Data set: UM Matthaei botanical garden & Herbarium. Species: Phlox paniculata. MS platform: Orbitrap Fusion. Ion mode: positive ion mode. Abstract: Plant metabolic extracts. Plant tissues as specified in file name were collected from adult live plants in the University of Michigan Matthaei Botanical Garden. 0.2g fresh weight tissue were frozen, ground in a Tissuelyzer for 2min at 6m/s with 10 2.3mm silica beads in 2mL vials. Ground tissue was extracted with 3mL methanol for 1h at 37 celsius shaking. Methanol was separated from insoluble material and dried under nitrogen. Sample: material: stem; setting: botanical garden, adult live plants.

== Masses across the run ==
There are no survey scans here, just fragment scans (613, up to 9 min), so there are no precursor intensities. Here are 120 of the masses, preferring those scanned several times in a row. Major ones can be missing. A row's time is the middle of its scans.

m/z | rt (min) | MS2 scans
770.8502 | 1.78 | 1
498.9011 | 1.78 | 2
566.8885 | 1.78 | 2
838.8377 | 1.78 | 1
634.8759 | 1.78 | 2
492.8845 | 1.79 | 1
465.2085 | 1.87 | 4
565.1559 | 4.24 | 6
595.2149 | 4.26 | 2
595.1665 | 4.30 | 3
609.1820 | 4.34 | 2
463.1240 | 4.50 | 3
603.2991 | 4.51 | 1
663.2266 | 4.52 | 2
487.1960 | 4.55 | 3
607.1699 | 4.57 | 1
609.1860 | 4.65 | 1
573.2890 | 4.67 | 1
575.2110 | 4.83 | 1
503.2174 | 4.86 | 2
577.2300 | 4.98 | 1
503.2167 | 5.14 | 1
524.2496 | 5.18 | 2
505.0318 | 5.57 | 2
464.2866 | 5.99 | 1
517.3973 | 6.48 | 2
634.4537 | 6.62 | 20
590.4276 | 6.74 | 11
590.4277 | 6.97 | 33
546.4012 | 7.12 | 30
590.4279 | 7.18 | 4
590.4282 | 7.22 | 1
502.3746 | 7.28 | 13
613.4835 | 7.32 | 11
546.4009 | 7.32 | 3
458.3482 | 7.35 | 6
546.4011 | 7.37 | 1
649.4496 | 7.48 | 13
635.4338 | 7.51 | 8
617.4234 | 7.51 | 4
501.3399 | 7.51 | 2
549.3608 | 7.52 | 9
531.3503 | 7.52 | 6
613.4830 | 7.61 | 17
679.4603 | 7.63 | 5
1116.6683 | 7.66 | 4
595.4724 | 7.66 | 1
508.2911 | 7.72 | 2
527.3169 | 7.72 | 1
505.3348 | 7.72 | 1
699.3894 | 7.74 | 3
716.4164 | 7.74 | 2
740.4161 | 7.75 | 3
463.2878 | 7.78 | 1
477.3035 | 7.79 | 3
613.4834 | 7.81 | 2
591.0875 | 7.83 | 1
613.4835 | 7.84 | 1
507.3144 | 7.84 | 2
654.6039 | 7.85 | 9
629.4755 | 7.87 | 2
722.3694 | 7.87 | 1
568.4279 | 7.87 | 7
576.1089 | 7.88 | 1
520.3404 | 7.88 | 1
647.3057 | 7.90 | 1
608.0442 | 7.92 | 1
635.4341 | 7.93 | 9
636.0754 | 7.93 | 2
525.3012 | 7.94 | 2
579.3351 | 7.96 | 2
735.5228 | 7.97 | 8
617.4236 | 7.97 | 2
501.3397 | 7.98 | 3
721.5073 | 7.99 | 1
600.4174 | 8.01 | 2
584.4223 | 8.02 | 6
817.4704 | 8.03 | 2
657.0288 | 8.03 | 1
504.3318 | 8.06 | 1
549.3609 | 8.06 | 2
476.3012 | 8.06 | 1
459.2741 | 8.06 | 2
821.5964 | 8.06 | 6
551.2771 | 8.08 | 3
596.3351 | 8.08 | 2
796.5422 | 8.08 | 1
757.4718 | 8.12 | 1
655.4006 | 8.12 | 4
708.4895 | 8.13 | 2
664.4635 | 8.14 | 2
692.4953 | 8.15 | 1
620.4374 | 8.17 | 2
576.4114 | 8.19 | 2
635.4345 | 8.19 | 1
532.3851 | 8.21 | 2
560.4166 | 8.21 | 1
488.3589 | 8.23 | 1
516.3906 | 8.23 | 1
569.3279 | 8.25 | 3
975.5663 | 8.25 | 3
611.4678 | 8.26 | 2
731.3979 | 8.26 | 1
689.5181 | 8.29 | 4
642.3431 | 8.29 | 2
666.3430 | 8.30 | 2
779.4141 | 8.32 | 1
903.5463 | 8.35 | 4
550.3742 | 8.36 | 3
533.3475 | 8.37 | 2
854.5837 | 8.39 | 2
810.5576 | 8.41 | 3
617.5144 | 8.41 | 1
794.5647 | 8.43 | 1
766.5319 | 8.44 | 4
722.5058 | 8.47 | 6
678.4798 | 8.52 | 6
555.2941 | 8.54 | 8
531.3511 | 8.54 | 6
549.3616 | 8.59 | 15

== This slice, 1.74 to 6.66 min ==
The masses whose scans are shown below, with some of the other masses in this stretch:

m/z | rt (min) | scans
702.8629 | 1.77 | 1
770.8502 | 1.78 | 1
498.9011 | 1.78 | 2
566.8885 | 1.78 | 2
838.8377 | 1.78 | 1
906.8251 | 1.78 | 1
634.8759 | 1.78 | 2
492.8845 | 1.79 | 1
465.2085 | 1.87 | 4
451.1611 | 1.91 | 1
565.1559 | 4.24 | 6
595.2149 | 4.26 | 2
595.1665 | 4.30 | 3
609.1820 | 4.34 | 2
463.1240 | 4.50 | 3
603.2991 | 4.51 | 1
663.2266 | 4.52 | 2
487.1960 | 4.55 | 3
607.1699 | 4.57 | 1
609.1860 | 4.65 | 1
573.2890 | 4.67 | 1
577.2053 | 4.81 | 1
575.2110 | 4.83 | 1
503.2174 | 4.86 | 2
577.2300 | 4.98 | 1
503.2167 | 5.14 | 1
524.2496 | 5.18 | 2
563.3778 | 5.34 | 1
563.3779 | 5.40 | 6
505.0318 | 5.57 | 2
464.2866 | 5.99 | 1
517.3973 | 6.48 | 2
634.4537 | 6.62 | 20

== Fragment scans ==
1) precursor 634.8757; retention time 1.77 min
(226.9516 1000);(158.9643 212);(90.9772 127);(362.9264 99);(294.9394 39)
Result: Reads as salt cluster ion. (p = 0.80)

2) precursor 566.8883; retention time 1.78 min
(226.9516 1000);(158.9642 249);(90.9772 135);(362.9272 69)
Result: Reads as salt cluster ion. (p = 0.80)

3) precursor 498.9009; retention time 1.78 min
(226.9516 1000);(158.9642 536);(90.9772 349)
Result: Reads as salt cluster ion. (p = 0.96)

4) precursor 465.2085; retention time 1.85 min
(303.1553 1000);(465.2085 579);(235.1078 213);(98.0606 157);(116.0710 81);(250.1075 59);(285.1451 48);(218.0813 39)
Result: [M+H]+ of C19H32N2O11; a weak lead is COC1=C(NC(CCC(N)=O)COC2OC(CO)C(O)C(O)C2O)CC(O)(CO)CC1=O or something close to it. (p = 0.51).
Fragment ions: m/z 465.2085 C19H33N2O11+ precursor; m/z 303.1553 C13H23N2O6+ loss of C6H10O5; m/z 285.1451 C13H21N2O5+ loss of C6H12O6; m/z 250.1075 C13H16NO4+; m/z 235.1078 C12H15N2O3+; m/z 116.0710 C5H10NO2+; m/z 98.0606 C5H8NO+
Possible structures for C19H32N2O11 [M+H]+ (probability): COC1=C(NC(CCC(N)=O)COC2OC(CO)C(O)C(O)C2O)CC(O)(CO)CC1=O: 26%; COC1=C(NC(CCC(N)=O)COC2C(CO)OC(O)C(O)C2O)CC(O)(CO)CC1=O: 13%; none of these: 61%

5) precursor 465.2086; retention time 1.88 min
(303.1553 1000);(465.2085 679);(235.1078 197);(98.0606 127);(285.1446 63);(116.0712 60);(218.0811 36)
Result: [M+H]+ of C19H32N2O11; a weak lead is COC1=C(NC(CCC(N)=O)COC2OC(CO)C(O)C(O)C2O)CC(O)(CO)CC1=O or something close to it. (p = 0.51).
Fragment ions: m/z 465.2085 C19H33N2O11+ precursor; m/z 303.1553 C13H23N2O6+ loss of C6H10O5; m/z 285.1446 C13H21N2O5+ loss of C6H12O6; m/z 235.1078 C12H15N2O3+; m/z 116.0712 C5H10NO2+; m/z 98.0606 C5H8NO+
Possible structures for C19H32N2O11 [M+H]+ (probability): COC1=C(NC(CCC(N)=O)COC2OC(CO)C(O)C(O)C2O)CC(O)(CO)CC1=O: 38%; COC1=C(NC(CCC(N)=O)COC2C(CO)OC(O)C(O)C2O)CC(O)(CO)CC1=O: 18%; COC1=C(NC(CO)CCC(N)=O)CC(CO)(OC2C(CO)OC(O)C(O)C2O)CC1=O: 3%; none of these: 41%

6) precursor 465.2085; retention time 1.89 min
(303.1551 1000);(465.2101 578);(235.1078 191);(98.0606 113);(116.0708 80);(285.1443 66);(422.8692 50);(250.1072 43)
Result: [M+H]+ of C19H32N2O11; a weak lead is COC1=C(NC(CCC(N)=O)COC2OC(CO)C(O)C(O)C2O)CC(O)(CO)CC1=O or something close to it. (p = 0.51).
Fragment ions: m/z 465.2101 C19H33N2O11+ precursor; m/z 303.1551 C13H23N2O6+ loss of C6H10O5; m/z 285.1443 C13H21N2O5+ loss of C6H12O6; m/z 250.1072 C13H16NO4+; m/z 235.1078 C12H15N2O3+; m/z 116.0708 C5H10NO2+; m/z 98.0606 C5H8NO+
Possible structures for C19H32N2O11 [M+H]+ (probability): COC1=C(NC(CCC(N)=O)COC2OC(CO)C(O)C(O)C2O)CC(O)(CO)CC1=O: 38%; COC1=C(NC(CCC(N)=O)COC2C(CO)OC(O)C(O)C2O)CC(O)(CO)CC1=O: 18%; COC1=C(NC(CO)CCC(N)=O)CC(CO)(OC2C(CO)OC(O)C(O)C2O)CC1=O: 3%; none of these: 41%

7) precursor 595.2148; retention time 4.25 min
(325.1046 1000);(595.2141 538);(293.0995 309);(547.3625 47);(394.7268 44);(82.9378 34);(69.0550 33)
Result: Ion formula probably C30H36NaO11+. (p = 0.80).
Fragment ions: m/z 595.2141 C30H36NaO11+ precursor; m/z 325.1046 C17H18NaO5+; m/z 293.0995 C13H18NaO6+

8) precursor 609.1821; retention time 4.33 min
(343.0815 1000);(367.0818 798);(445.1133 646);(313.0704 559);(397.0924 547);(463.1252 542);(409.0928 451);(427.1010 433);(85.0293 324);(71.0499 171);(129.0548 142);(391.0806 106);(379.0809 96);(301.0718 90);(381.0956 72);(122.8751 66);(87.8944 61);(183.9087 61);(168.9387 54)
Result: [M+H]+ of C28H32O15; a weak lead is COc1cc(-c2cc(=O)c3c(O)c(C4OC(CO)C(O)C(O)C4OC4OC(C)C(O)C(O)C4O)c(O)cc3o2)ccc1O or something close to it. (p = 0.53). Class: Flavonoids.
Fragment ions: m/z 463.1252 C22H23O11+ loss of C6H10O4; m/z 445.1133 C22H21O10+ loss of C6H12O5; m/z 427.1010 C22H19O9+ loss of C6H14O6; m/z 397.0924 C21H17O8+; m/z 381.0956 C21H17O7+; m/z 367.0818 C20H15O7+; m/z 343.0815 C18H15O7+; m/z 313.0704 C17H13O6+; m/z 301.0718 C16H13O6+; m/z 129.0548 C6H9O3+; m/z 85.0293 C4H5O2+; m/z 71.0499 C4H7O+
Possible structures for C28H32O15 [M+H]+ (probability): COc1cc(-c2cc(=O)c3c(O)c(C4OC(CO)C(O)C(O)C4OC4OC(C)C(O)C(O)C4O)c(O)cc3o2)ccc1O: 8%; COc1ccc(-c2cc(=O)c3c(O)c(C4OC(CO)C(O)C(O)C4OC4OC(C)C(O)C(O)C4O)c(O)cc3o2)cc1O (in silico): 5%; COc1cc2oc(-c3ccc(O)c(O)c3)cc(=O)c2c(O)c1C1OC(CO)C(O)C(O)C1OC1OC(C)C(O)C(O)C1O: 3%; none of these: 84%

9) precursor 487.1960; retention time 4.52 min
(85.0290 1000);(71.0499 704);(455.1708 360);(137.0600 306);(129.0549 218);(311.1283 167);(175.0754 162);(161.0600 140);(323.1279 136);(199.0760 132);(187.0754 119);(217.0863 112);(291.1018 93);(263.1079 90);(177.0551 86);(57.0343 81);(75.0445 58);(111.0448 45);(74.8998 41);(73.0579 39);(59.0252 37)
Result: Ion formula probably C26H31O9+. Another ion of the same compound would help confirm this. (p = 0.70).
Fragment ions: m/z 455.1708 C25H27O8+ loss of CH4O; m/z 323.1279 C20H19O4+ loss of C6H12O5; m/z 311.1283 C19H19O4+ loss of C7H12O5; m/z 291.1018 C19H15O3+ loss of C7H16O6; m/z 263.1079 C18H15O2+; m/z 217.0863 C13H13O3+; m/z 199.0760 C13H11O2+; m/z 187.0754 C12H11O2+; m/z 177.0551 C10H9O3+; m/z 175.0754 C11H11O2+; m/z 161.0600 C10H9O2+; m/z 137.0600 C8H9O2+; m/z 129.0549 C6H9O3+; m/z 111.0448 C6H7O2+; m/z 85.0290 C4H5O2+; m/z 75.0445 C3H7O2+; m/z 71.0499 C4H7O+; m/z 57.0343 C3H5O+

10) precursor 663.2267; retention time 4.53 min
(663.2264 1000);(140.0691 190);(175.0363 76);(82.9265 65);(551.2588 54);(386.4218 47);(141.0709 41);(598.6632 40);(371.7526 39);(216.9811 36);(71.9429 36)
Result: Ion formula probably C27H42NaO17+. What was isolated is the M+2 isotope of that ion.

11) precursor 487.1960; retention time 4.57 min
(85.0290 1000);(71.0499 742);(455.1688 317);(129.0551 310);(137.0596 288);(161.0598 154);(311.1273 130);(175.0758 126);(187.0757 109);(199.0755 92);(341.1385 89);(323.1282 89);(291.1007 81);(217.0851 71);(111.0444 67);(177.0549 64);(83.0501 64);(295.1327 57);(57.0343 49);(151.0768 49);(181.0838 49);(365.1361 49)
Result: Ion formula probably C26H31O9+. Another ion of the same compound would help confirm this. (p = 0.76).
Fragment ions: m/z 455.1688 C25H27O8+ loss of CH4O; m/z 341.1385 C20H21O5+ loss of C6H10O4; m/z 323.1282 C20H19O4+ loss of C6H12O5; m/z 311.1273 C19H19O4+ loss of C7H12O5; m/z 295.1327 C19H19O3+ loss of C7H12O6; m/z 291.1007 C19H15O3+ loss of C7H16O6; m/z 217.0851 C13H13O3+; m/z 199.0755 C13H11O2+; m/z 187.0757 C12H11O2+; m/z 177.0549 C10H9O3+; m/z 175.0758 C11H11O2+; m/z 161.0598 C10H9O2+; m/z 137.0596 C8H9O2+; m/z 129.0551 C6H9O3+; m/z 111.0444 C6H7O2+; m/z 85.0290 C4H5O2+; m/z 83.0501 C5H7O+; m/z 71.0499 C4H7O+; m/z 57.0343 C3H5O+

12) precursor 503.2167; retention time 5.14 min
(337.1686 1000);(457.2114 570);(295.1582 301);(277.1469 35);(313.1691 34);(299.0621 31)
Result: Precursor loses CH2O2 to 457.2114. Tentative formulas, best first: C21H35N4O8S+ 0.23.

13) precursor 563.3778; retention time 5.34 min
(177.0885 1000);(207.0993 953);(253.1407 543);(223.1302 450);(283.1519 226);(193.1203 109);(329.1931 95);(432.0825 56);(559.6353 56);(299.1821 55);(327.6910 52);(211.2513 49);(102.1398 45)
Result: Tentative formulas, best first: C27H56NaO10+ 0.29.

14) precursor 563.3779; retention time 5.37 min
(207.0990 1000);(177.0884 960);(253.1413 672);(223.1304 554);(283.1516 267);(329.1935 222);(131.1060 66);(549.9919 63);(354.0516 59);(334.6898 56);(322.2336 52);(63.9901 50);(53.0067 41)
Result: Tentative formulas, best first: C27H56NaO10+ 0.33.

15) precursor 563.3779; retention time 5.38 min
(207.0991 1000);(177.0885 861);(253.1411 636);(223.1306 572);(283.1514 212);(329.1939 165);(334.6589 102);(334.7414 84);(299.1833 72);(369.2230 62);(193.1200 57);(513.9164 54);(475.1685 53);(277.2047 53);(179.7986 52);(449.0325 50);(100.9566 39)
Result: Tentative formulas, best first: C27H56NaO10+ 0.11.

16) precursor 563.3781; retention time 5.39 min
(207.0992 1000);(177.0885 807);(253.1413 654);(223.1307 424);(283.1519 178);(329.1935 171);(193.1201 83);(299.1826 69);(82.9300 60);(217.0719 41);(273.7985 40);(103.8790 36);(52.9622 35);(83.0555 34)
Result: Tentative formulas, best first: C27H56NaO10+ 0.23.

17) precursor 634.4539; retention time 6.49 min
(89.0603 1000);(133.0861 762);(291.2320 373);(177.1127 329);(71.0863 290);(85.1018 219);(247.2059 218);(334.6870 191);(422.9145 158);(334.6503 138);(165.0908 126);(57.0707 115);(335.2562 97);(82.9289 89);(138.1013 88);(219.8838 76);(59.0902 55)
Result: [M+NH4]+ of C33H60O10. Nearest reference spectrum Nonoxynol-9, CCCCCCCCCc1ccc(OCCOCCOCCOCCOCCOCCOCCOCCOCCO)cc1; the fit is partial, so an isomer is as likely. Belongs to Benzenoids > Phenol ethers.
Fragment ions: m/z 291.2320 C19H31O2+; m/z 247.2059 C17H27O+; m/z 177.1127 C8H17O4+; m/z 165.0908 C10H13O2+; m/z 133.0861 C6H13O3+; m/z 89.0603 C4H9O2+; m/z 85.1018 C6H13+; m/z 71.0863 C5H11+; m/z 57.0707 C4H9+

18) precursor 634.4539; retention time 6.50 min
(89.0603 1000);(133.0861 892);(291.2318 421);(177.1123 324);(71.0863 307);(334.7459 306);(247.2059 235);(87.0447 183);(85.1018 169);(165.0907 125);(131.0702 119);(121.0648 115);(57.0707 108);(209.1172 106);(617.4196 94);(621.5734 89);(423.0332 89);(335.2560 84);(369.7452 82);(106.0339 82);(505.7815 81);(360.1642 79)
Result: [M+NH4]+ of C33H60O10. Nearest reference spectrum Nonoxynol-9, CCCCCCCCCc1ccc(OCCOCCOCCOCCOCCOCCOCCOCCOCCO)cc1; the fit is partial, so an isomer is as likely. Class: Benzenoids / Phenol ethers.
Fragment ions: m/z 291.2318 C19H31O2+; m/z 247.2059 C17H27O+; m/z 209.1172 C12H17O3+; m/z 177.1123 C8H17O4+; m/z 165.0907 C10H13O2+; m/z 133.0861 C6H13O3+; m/z 131.0702 C6H11O3+; m/z 121.0648 C8H9O+; m/z 89.0603 C4H9O2+; m/z 87.0447 C4H7O2+; m/z 85.1018 C6H13+; m/z 71.0863 C5H11+; m/z 57.0707 C4H9+

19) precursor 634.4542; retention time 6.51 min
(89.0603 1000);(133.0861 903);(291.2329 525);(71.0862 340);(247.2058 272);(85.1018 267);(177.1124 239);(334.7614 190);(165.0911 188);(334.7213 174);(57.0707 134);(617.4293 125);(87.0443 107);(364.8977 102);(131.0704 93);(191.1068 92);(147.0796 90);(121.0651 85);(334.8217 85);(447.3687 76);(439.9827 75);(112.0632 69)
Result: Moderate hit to Nonoxynol-9, CCCCCCCCCc1ccc(OCCOCCOCCOCCOCCOCCOCCOCCOCCO)cc1; C33H60O10 as [M+NH4]+. The formula is firmer than the structure. Class: Benzenoids / Phenol ethers.
Fragment ions: m/z 617.4293 C33H61O10+ loss of NH3; m/z 291.2329 C19H31O2+; m/z 247.2058 C17H27O+; m/z 191.1068 C12H15O2+; m/z 177.1124 C8H17O4+; m/z 165.0911 C10H13O2+; m/z 147.0796 C10H11O+; m/z 133.0861 C6H13O3+; m/z 131.0704 C6H11O3+; m/z 121.0651 C8H9O+; m/z 89.0603 C4H9O2+; m/z 87.0443 C4H7O2+; m/z 85.1018 C6H13+; m/z 71.0862 C5H11+; m/z 57.0707 C4H9+

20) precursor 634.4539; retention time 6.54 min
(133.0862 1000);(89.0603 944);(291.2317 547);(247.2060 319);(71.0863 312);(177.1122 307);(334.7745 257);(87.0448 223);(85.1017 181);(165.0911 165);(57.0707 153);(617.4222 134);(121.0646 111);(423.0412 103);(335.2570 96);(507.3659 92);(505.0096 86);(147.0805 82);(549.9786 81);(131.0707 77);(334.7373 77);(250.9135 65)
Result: Tentative: Nonoxynol-9 (C33H60O10, [M+NH4]+), CCCCCCCCCc1ccc(OCCOCCOCCOCCOCCOCCOCCOCCOCCO)cc1, or a close isomer. Belongs to Benzenoids / Phenol ethers.
Fragment ions: m/z 335.2570 C21H35O3+; m/z 291.2317 C19H31O2+; m/z 247.2060 C17H27O+; m/z 177.1122 C8H17O4+; m/z 165.0911 C10H13O2+; m/z 147.0805 C10H11O+; m/z 133.0862 C6H13O3+; m/z 131.0707 C6H11O3+; m/z 121.0646 C8H9O+; m/z 89.0603 C4H9O2+; m/z 87.0448 C4H7O2+; m/z 85.1017 C6H13+; m/z 71.0863 C5H11+; m/z 57.0707 C4H9+

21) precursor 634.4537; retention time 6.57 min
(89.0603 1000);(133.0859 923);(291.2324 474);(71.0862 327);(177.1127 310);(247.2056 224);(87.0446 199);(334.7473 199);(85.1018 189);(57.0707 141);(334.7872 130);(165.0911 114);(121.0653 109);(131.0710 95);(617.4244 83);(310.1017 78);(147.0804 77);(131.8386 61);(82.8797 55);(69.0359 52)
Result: Putatively Nonoxynol-9 (C33H60O10, [M+NH4]+): CCCCCCCCCc1ccc(OCCOCCOCCOCCOCCOCCOCCOCCOCCO)cc1. Compound class: Phenol ethers.
Fragment ions: m/z 617.4244 C33H61O10+ loss of NH3; m/z 291.2324 C19H31O2+ (piece *CCOCCOc1ccc(CCCCCCCCC)cc1); m/z 247.2056 C17H27O+ (piece *CCOc1ccc(CCCCCCCCC)cc1); m/z 177.1127 C8H17O4+ (piece *CCOCCOCCOCCO); m/z 165.0911 C10H13O2+; m/z 147.0804 C10H11O+; m/z 133.0859 C6H13O3+ (piece *CCOCCOCCO); m/z 131.0710 C6H11O3+; m/z 121.0653 C8H9O+; m/z 89.0603 C4H9O2+ (piece *CCOCCO); m/z 87.0446 C4H7O2+; m/z 85.1018 C6H13+ (piece *CCCCCC); m/z 71.0862 C5H11+ (piece *CCCCC); m/z 57.0707 C4H9+ (piece *CCCC)

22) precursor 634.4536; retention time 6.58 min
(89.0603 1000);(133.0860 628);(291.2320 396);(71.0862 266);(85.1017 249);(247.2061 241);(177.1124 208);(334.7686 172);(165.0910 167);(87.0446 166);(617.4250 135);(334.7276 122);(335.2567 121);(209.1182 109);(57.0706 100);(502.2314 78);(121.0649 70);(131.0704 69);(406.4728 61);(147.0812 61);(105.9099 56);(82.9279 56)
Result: C33H60O10, seen as [M+NH4]+. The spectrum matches Nonoxynol-9, CCCCCCCCCc1ccc(OCCOCCOCCOCCOCCOCCOCCOCCOCCO)cc1 (MSI level 2). Belongs to Benzenoids / Phenol ethers.
Fragment ions: m/z 617.4250 C33H61O10+ loss of NH3; m/z 335.2567 C21H35O3+ (piece *CCOCCOCCOc1ccc(CCCCCCCCC)cc1); m/z 291.2320 C19H31O2+ (piece *CCOCCOc1ccc(CCCCCCCCC)cc1); m/z 247.2061 C17H27O+ (piece *CCOc1ccc(CCCCCCCCC)cc1); m/z 209.1182 C12H17O3+; m/z 177.1124 C8H17O4+ (piece *CCOCCOCCOCCO); m/z 165.0910 C10H13O2+; m/z 147.0812 C10H11O+; m/z 133.0860 C6H13O3+ (piece *CCOCCOCCO); m/z 131.0704 C6H11O3+; m/z 121.0649 C8H9O+; m/z 89.0603 C4H9O2+ (piece *CCOCCO); m/z 87.0446 C4H7O2+; m/z 85.1017 C6H13+ (piece *CCCCCC); m/z 71.0862 C5H11+ (piece *CCCCC); m/z 57.0706 C4H9+ (piece *CCCC)

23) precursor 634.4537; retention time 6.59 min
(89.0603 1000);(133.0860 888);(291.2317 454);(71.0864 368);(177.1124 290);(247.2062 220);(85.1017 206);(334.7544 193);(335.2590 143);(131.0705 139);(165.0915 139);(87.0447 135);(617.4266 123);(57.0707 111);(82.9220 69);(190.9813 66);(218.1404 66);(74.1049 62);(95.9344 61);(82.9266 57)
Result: Tentative: Nonoxynol-9 (C33H60O10, [M+NH4]+), CCCCCCCCCc1ccc(OCCOCCOCCOCCOCCOCCOCCOCCOCCO)cc1, or a close isomer. Belongs to Benzenoids > Phenol ethers.
Fragment ions: m/z 617.4266 C33H61O10+ loss of NH3; m/z 335.2590 C21H35O3+; m/z 291.2317 C19H31O2+; m/z 247.2062 C17H27O+; m/z 177.1124 C8H17O4+; m/z 165.0915 C10H13O2+; m/z 133.0860 C6H13O3+; m/z 131.0705 C6H11O3+; m/z 89.0603 C4H9O2+; m/z 87.0447 C4H7O2+; m/z 85.1017 C6H13+; m/z 71.0864 C5H11+; m/z 57.0707 C4H9+

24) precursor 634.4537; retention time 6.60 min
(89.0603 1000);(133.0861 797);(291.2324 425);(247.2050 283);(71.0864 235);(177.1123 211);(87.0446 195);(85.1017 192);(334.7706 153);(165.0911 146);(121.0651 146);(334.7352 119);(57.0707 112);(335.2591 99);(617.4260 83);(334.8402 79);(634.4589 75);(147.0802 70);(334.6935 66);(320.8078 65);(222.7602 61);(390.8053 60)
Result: C33H60O10, [M+NH4]+: Nonoxynol-9 or an isomer (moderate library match). CCCCCCCCCc1ccc(OCCOCCOCCOCCOCCOCCOCCOCCOCCO)cc1. Belongs to Phenol ethers.
Fragment ions: m/z 634.4589 C33H64NO10+ precursor; m/z 617.4260 C33H61O10+ loss of NH3; m/z 335.2591 C21H35O3+; m/z 291.2324 C19H31O2+; m/z 247.2050 C17H27O+; m/z 177.1123 C8H17O4+; m/z 165.0911 C10H13O2+; m/z 147.0802 C10H11O+; m/z 133.0861 C6H13O3+; m/z 121.0651 C8H9O+; m/z 89.0603 C4H9O2+; m/z 87.0446 C4H7O2+; m/z 85.1017 C6H13+; m/z 71.0864 C5H11+; m/z 57.0707 C4H9+

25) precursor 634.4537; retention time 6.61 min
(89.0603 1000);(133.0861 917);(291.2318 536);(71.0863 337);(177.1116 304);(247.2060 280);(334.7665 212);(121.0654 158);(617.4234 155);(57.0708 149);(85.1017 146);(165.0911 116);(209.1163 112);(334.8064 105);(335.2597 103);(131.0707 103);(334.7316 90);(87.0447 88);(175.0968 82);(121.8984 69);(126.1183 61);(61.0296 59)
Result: [M+NH4]+ of Nonoxynol-9 (C33H60O10); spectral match. CCCCCCCCCc1ccc(OCCOCCOCCOCCOCCOCCOCCOCCOCCO)cc1. Belongs to Phenol ethers.
Fragment ions: m/z 617.4234 C33H61O10+ loss of NH3; m/z 335.2597 C21H35O3+ (piece *CCOCCOCCOc1ccc(CCCCCCCCC)cc1); m/z 291.2318 C19H31O2+ (piece *CCOCCOc1ccc(CCCCCCCCC)cc1); m/z 247.2060 C17H27O+ (piece *CCOc1ccc(CCCCCCCCC)cc1); m/z 177.1116 C8H17O4+ (piece *CCOCCOCCOCCO); m/z 175.0968 C8H15O4+; m/z 165.0911 C10H13O2+; m/z 133.0861 C6H13O3+ (piece *CCOCCOCCO); m/z 131.0707 C6H11O3+; m/z 121.0654 C8H9O+; m/z 89.0603 C4H9O2+ (piece *CCOCCO); m/z 87.0447 C4H7O2+; m/z 85.1017 C6H13+ (piece *CCCCCC); m/z 71.0863 C5H11+ (piece *CCCCC); m/z 57.0708 C4H9+ (piece *CCCC)

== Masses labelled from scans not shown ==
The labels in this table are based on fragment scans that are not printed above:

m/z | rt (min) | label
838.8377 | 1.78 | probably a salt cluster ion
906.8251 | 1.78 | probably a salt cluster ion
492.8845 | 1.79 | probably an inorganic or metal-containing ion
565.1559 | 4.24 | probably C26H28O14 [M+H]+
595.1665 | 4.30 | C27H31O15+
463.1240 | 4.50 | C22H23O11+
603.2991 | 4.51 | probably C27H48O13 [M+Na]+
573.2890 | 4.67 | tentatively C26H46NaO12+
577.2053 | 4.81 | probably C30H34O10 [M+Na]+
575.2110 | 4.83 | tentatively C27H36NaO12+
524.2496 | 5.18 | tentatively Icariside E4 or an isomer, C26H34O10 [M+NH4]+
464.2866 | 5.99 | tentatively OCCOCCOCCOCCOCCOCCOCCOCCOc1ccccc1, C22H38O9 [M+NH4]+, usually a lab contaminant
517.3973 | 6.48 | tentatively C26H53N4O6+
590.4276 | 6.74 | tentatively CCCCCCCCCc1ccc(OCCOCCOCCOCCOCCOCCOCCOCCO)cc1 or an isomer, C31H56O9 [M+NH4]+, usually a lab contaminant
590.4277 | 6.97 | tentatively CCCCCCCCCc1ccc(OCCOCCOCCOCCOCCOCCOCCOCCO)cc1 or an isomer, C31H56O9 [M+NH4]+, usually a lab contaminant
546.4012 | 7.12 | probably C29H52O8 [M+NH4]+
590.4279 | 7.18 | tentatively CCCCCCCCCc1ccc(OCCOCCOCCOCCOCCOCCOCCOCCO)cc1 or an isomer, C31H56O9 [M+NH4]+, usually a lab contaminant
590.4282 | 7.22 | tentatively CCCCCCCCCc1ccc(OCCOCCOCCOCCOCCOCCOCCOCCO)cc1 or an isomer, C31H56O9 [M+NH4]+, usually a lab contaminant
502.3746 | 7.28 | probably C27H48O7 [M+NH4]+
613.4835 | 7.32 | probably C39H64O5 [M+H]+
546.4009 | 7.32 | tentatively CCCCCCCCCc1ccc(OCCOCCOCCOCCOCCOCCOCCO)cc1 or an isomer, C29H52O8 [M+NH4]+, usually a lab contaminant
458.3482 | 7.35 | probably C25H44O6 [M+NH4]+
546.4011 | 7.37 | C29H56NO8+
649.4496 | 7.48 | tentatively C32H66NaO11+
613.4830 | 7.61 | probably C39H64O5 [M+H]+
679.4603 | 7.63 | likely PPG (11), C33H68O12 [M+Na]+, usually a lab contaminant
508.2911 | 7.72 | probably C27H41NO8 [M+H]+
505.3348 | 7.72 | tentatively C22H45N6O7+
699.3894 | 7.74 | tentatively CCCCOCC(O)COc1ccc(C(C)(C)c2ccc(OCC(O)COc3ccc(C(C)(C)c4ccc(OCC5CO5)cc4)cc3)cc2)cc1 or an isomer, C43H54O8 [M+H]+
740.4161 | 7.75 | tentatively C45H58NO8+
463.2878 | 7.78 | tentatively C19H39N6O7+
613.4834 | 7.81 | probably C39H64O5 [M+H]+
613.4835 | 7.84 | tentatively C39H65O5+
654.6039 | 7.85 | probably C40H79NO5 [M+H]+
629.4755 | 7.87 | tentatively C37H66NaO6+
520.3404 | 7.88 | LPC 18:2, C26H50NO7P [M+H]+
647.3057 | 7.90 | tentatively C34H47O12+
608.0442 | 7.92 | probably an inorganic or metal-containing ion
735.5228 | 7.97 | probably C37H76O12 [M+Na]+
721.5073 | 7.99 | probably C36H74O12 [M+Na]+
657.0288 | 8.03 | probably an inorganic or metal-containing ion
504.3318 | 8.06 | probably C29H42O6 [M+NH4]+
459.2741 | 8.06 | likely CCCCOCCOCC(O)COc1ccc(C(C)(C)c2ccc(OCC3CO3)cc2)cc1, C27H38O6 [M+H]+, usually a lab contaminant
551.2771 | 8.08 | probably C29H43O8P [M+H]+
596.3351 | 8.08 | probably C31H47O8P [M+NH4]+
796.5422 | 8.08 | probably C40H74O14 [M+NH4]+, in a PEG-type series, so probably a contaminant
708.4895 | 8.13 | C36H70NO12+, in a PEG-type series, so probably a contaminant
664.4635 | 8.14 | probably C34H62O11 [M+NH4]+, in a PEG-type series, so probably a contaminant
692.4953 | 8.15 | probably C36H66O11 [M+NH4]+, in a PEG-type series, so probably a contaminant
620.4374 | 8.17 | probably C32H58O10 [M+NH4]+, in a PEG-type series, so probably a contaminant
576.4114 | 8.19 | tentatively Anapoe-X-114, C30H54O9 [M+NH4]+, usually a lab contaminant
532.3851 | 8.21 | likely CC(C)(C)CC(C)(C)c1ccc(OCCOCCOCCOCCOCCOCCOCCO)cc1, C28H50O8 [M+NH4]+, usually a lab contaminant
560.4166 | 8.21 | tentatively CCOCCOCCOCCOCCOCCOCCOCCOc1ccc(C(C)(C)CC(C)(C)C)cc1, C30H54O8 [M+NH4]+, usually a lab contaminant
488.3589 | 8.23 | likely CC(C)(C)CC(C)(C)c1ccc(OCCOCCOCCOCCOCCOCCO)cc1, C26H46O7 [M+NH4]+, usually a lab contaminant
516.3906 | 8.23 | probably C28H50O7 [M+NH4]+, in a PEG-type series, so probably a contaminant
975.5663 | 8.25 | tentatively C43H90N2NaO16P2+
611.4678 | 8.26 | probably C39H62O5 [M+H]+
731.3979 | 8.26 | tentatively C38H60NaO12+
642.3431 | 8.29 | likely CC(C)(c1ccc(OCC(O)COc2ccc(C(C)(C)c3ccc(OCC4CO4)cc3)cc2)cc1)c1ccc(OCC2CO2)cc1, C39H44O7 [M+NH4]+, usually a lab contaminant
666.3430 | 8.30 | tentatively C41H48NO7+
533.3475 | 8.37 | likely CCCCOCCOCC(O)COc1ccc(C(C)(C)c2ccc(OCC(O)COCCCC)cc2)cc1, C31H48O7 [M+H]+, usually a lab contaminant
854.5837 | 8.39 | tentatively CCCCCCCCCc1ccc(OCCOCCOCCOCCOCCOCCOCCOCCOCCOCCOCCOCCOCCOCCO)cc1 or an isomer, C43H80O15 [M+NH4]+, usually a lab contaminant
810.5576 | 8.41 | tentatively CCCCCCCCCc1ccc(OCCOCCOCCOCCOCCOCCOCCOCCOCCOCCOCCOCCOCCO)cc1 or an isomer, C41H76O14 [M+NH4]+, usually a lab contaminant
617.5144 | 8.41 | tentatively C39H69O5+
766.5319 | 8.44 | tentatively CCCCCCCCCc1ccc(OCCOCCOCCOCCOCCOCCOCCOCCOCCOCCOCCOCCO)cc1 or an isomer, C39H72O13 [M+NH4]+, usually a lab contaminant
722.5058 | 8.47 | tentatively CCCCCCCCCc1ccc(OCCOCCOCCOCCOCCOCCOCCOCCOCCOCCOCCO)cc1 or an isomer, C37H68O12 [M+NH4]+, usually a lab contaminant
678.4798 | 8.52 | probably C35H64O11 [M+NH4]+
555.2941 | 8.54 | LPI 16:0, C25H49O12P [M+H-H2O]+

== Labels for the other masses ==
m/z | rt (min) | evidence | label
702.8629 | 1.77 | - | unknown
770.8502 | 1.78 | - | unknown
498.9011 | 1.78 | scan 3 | probably a salt cluster ion
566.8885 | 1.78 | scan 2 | probably a salt cluster ion
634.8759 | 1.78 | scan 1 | probably a salt cluster ion
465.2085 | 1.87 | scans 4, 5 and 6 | tentatively COC1=C(NC(CCC(N)=O)COC2OC(CO)C(O)C(O)C2O)CC(O)(CO)CC1=O or an isomer, C19H32N2O11 [M+H]+
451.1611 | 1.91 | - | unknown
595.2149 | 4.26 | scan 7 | tentatively C30H36NaO11+
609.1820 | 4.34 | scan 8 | tentatively COc1cc(-c2cc(=O)c3c(O)c(C4OC(CO)C(O)C(O)C4OC4OC(C)C(O)C(O)C4O)c(O)cc3o2)ccc1O or an isomer, C28H32O15 [M+H]+
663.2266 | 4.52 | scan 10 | perhaps an isotope peak of C27H42NaO17+
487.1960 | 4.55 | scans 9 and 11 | tentatively C26H31O9+
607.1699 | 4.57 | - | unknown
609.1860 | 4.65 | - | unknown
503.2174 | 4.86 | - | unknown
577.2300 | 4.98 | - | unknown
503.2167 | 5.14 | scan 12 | unknown
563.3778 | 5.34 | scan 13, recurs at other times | unknown (perhaps background, or a peak's tail)
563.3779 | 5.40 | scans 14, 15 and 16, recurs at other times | unknown (perhaps background, or a peak's tail)
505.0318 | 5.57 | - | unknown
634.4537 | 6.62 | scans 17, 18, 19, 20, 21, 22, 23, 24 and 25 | putatively Nonoxynol-9, C33H60O10 [M+NH4]+, usually a lab contaminant
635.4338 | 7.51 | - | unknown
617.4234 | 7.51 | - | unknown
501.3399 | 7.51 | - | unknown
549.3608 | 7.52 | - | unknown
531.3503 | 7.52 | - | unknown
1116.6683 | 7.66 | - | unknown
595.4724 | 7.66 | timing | probably [M+H-H2O]+ of the molecule that gives 613.4830 (C39H64O5)
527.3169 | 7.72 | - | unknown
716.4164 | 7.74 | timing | probably [M+NH4]+ of the molecule that gives 699.3894 (C43H54O8)
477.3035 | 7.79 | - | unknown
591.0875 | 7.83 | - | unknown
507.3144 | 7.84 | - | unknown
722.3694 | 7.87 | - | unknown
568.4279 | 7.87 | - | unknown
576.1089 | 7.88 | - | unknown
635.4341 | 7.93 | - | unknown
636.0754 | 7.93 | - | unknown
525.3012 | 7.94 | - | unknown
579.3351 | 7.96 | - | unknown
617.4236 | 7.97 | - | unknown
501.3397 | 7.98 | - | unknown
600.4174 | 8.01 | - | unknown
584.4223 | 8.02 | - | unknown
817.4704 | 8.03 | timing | probably [M+K]+ of the molecule that gives 796.5422 (C40H74O14), in a PEG-type series, so probably a contaminant
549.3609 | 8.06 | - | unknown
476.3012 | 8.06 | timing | probably [M+NH4]+ of the molecule that gives 459.2741 (C27H38O6), usually a lab contaminant
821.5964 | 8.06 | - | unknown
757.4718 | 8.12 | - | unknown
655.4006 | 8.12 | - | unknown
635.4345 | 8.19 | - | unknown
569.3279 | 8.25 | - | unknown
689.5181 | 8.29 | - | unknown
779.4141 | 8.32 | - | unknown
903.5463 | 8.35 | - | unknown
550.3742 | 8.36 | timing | probably [M+NH4]+ of the molecule that gives 533.3475 (C31H48O7), usually a lab contaminant
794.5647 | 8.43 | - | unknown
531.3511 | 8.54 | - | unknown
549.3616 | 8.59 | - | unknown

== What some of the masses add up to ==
- At 7.61 min, 2 masses probably come from one molecule, C39H64O5: 613.4830 [M+H]+ and 595.4724 [M+H-H2O]+.
- At 7.74 min, 2 masses probably come from one molecule, tentatively CCCCOCC(O)COc1ccc(C(C)(C)c2ccc(OCC(O)COc3ccc(C(C)(C)c4ccc(OCC5CO5)cc4)cc3)cc2)cc1 or an isomer (C43H54O8): 699.3894 [M+H]+ and 716.4164 [M+NH4]+.
- At 8.06 min, 2 masses probably come from one molecule, likely CCCCOCCOCC(O)COc1ccc(C(C)(C)c2ccc(OCC3CO3)cc2)cc1 (C27H38O6), usually a lab contaminant: 459.2741 [M+H]+ and 476.3012 [M+NH4]+.
- At 8.08 min, 2 masses probably come from one molecule, C40H74O14, in a PEG-type series, so probably a contaminant: 796.5422 [M+NH4]+ and 817.4704 [M+K]+.
- At 8.37 min, 2 masses probably come from one molecule, likely CCCCOCCOCC(O)COc1ccc(C(C)(C)c2ccc(OCC(O)COCCCC)cc2)cc1 (C31H48O7), usually a lab contaminant: 533.3475 [M+H]+ and 550.3742 [M+NH4]+.